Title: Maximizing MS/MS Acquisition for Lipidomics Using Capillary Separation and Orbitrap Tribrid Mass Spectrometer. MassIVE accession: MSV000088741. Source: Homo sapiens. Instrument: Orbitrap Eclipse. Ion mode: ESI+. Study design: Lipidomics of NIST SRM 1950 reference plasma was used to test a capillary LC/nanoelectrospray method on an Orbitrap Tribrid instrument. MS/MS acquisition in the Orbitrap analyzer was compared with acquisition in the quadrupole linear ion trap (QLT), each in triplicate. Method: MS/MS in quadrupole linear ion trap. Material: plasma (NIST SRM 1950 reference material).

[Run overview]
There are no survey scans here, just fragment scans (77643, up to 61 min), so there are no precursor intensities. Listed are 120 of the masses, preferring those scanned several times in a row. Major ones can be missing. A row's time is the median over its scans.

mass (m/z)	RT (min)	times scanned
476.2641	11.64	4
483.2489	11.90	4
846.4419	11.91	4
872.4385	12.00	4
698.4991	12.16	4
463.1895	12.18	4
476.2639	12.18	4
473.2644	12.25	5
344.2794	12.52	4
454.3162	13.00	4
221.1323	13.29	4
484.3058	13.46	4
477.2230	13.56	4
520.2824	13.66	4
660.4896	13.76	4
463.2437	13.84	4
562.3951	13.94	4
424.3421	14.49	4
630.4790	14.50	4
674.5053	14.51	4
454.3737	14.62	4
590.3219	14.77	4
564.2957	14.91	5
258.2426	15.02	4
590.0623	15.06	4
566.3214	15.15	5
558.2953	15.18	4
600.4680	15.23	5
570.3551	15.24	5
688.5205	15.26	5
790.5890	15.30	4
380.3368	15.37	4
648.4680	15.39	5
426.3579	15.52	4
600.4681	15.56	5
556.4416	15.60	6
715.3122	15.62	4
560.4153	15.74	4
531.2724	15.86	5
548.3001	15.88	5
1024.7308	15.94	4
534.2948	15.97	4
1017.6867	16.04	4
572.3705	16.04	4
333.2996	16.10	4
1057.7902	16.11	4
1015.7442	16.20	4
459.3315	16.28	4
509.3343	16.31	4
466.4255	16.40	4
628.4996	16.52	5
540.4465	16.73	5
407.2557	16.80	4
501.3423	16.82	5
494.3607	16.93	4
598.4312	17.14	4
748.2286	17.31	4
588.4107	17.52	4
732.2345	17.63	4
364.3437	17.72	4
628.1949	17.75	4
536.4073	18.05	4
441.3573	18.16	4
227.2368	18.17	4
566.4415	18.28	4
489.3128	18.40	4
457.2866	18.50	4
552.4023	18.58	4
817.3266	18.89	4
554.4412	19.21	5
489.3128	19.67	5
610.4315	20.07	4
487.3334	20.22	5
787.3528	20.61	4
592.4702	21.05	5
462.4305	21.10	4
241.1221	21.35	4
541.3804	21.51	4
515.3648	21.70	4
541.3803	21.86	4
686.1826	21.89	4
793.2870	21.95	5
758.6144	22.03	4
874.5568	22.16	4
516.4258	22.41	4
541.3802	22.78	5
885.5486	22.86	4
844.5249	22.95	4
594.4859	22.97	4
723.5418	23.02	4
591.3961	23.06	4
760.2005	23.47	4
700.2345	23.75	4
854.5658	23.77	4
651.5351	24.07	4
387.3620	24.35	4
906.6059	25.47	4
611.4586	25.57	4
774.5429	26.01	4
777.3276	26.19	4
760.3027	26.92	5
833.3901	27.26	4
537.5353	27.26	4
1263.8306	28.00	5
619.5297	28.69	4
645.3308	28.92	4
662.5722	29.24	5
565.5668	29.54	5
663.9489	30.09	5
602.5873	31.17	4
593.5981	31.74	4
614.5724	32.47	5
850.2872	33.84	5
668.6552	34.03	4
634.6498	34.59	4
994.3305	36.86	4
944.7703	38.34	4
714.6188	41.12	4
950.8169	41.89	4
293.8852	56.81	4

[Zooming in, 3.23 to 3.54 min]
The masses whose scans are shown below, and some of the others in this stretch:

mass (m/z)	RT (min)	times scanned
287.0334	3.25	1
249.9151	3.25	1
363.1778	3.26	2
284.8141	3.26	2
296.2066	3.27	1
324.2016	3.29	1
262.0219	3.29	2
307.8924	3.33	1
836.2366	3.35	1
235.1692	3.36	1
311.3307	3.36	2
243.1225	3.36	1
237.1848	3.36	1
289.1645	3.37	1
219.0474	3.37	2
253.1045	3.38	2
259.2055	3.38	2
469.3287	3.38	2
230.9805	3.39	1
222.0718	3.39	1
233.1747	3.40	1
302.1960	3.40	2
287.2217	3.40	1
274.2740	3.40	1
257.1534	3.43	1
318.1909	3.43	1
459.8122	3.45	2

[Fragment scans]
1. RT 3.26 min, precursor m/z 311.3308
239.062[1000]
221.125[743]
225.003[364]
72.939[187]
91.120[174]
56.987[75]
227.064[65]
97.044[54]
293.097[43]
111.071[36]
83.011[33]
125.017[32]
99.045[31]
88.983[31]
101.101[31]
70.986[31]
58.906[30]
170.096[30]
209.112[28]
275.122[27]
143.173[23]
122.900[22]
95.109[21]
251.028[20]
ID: Likely siloxane background ion. This scan alone may not settle the call.

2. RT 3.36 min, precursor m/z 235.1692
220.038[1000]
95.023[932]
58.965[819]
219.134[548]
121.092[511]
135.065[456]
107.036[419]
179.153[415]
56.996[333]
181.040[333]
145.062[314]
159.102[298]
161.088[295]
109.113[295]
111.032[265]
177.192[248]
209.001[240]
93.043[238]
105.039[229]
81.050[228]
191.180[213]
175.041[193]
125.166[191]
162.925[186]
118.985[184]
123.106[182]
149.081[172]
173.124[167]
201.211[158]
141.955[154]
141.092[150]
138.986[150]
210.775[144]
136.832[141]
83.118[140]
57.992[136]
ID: Ion formula probably C15H23O2+. Much of the strong signal is not assigned to this ion.

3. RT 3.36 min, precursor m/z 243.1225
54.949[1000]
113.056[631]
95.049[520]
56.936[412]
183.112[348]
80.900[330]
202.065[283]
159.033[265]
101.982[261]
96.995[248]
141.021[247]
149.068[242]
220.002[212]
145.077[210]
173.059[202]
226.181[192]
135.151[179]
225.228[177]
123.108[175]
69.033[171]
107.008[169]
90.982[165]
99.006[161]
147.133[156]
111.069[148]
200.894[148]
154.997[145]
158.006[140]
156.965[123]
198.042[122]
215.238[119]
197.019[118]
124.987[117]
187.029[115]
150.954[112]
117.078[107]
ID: Ion formula probably C12H19O5+. This ion alone may not settle the call.

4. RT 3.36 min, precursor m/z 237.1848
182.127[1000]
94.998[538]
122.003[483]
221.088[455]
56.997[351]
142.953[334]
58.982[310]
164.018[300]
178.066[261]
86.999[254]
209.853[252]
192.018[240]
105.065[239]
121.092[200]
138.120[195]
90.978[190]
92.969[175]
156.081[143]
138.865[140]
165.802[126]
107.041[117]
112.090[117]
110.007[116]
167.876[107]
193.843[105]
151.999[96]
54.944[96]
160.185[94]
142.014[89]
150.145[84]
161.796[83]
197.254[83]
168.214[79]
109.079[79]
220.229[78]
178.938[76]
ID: Ion formula probably C15H25O2+. Much of the strong signal is not assigned to this ion.

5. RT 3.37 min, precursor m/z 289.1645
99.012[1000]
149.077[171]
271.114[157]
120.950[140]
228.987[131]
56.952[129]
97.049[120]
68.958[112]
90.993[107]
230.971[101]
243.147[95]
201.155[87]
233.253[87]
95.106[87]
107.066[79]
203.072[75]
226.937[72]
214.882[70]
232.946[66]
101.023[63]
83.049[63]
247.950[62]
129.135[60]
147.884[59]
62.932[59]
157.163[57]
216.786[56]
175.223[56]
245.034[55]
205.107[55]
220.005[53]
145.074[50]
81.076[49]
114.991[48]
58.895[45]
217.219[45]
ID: Not annotated.

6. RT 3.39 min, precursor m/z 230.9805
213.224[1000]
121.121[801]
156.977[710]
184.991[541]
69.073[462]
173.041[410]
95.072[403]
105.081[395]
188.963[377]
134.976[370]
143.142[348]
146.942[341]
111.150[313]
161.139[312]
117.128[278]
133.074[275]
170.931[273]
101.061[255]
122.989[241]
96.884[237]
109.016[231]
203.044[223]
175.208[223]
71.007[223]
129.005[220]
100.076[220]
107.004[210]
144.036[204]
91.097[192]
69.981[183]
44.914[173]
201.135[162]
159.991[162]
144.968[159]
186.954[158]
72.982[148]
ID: Not annotated.

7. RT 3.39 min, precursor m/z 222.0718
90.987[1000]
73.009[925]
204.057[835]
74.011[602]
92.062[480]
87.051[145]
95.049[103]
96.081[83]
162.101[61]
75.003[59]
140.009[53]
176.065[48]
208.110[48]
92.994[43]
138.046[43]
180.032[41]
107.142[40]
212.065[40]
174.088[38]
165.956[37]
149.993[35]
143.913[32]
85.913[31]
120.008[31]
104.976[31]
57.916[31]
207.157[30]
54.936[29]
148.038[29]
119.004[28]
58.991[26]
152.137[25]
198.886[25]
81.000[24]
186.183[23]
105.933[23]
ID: No annotation.

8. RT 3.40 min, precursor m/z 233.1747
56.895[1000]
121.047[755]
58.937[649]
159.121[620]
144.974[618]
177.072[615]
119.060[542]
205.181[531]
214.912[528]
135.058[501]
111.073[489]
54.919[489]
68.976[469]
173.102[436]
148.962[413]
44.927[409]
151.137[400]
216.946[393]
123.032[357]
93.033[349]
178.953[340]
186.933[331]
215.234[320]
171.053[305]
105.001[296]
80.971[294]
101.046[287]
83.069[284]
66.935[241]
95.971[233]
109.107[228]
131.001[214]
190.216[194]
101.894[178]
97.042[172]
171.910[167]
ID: Unassigned.

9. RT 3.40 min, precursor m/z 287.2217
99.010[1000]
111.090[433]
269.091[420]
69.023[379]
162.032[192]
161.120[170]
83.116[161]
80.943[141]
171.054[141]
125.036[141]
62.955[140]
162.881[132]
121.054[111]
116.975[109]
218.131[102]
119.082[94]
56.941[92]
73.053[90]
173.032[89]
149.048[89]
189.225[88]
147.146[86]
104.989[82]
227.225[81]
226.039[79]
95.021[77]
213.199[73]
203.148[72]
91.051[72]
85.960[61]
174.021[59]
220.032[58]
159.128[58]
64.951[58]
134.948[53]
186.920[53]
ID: Ion formula probably C16H31O4+. Much of the strong signal is not assigned to this ion.

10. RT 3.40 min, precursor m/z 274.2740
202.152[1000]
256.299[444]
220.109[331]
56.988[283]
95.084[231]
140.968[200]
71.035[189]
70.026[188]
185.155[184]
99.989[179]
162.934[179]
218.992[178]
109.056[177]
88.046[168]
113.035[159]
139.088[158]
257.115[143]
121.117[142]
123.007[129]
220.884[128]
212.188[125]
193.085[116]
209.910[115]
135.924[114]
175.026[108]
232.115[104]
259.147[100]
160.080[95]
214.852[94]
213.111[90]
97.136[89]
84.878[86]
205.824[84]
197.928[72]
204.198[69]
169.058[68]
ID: Ion formula probably C16H36NO2+.

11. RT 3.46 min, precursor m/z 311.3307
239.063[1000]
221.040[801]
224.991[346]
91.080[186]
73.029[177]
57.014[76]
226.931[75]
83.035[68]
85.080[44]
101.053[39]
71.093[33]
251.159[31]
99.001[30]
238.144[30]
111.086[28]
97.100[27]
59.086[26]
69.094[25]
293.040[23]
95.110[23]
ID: Likely siloxane background ion. This scan alone may not settle the call.

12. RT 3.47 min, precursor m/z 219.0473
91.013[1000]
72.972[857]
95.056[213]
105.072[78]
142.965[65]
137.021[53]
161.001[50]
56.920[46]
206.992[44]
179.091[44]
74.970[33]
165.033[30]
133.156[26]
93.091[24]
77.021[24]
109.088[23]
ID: Ion formula probably C12H11O2S+. This ion alone may not settle the call. Much of the strong signal is not assigned to this ion.

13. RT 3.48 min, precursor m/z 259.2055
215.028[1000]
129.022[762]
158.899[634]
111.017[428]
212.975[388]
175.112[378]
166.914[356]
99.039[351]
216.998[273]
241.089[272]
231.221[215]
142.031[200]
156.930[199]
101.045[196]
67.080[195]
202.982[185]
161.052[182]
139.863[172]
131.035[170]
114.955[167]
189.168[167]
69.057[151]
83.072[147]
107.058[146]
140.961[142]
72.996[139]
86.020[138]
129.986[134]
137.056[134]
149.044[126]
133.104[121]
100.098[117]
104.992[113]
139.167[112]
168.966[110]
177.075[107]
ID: Not annotated.

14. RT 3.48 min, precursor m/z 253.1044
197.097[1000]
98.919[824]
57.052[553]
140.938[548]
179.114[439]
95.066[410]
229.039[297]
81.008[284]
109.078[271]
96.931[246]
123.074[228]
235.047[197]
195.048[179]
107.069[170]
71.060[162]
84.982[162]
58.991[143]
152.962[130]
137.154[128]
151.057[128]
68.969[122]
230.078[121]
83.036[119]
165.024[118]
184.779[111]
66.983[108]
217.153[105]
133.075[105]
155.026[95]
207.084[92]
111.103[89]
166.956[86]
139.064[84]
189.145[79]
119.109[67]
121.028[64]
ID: Unknown.

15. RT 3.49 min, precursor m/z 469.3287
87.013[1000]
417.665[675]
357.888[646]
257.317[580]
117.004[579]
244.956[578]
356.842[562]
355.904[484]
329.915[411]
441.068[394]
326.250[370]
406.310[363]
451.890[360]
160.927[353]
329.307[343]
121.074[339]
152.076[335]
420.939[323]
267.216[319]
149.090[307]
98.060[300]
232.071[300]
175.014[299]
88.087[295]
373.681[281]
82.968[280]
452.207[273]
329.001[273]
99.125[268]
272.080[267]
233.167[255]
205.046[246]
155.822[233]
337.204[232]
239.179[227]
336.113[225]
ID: Ion formula probably C28H46NaO4+. This ion alone may not settle the call. Much of the strong signal is not assigned to this ion.

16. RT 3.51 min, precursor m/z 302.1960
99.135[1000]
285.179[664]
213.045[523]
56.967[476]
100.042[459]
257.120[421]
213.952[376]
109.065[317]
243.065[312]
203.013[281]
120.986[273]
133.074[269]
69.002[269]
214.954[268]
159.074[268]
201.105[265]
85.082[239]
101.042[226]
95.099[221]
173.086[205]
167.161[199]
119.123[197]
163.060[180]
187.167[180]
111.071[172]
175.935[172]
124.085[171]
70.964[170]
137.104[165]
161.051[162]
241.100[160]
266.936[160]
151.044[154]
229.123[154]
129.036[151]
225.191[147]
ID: Ion formula probably C15H28NO5+. Much of the strong signal is not assigned to this ion.

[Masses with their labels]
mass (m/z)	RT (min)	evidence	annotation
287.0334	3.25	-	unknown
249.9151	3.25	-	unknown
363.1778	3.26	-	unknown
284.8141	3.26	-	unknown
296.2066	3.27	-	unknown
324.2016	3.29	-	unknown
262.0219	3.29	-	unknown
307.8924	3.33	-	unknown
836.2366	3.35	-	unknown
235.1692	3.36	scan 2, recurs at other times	tentatively C15H23O2+ (the spectrum may be mixed) (perhaps background, or a peak's tail)
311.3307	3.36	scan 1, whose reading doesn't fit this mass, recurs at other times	unknown (perhaps background, or a peak's tail)
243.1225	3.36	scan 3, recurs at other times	tentatively C12H19O5+ (perhaps background, or a peak's tail)
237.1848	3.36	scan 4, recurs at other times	tentatively C15H25O2+ (the spectrum may be mixed) (perhaps background, or a peak's tail)
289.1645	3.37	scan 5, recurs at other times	unknown (perhaps background, or a peak's tail)
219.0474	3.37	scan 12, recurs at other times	tentatively C12H11O2S+ (the spectrum may be mixed) (perhaps background, or a peak's tail)
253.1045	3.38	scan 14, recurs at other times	unknown (perhaps background, or a peak's tail)
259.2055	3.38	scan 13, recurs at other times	unknown (perhaps background, or a peak's tail)
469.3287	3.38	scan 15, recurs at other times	tentatively C28H46NaO4+ (the spectrum may be mixed) (perhaps background, or a peak's tail)
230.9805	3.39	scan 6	unknown
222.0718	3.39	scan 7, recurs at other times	unknown (perhaps background, or a peak's tail)
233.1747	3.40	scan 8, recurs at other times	unknown (perhaps background, or a peak's tail)
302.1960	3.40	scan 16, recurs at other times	tentatively C15H28NO5+ (the spectrum may be mixed) (perhaps background, or a peak's tail)
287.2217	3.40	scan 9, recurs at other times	tentatively C16H31O4+ (the spectrum may be mixed) (perhaps background, or a peak's tail)
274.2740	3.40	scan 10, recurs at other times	tentatively C16H36NO2+ (perhaps background, or a peak's tail)
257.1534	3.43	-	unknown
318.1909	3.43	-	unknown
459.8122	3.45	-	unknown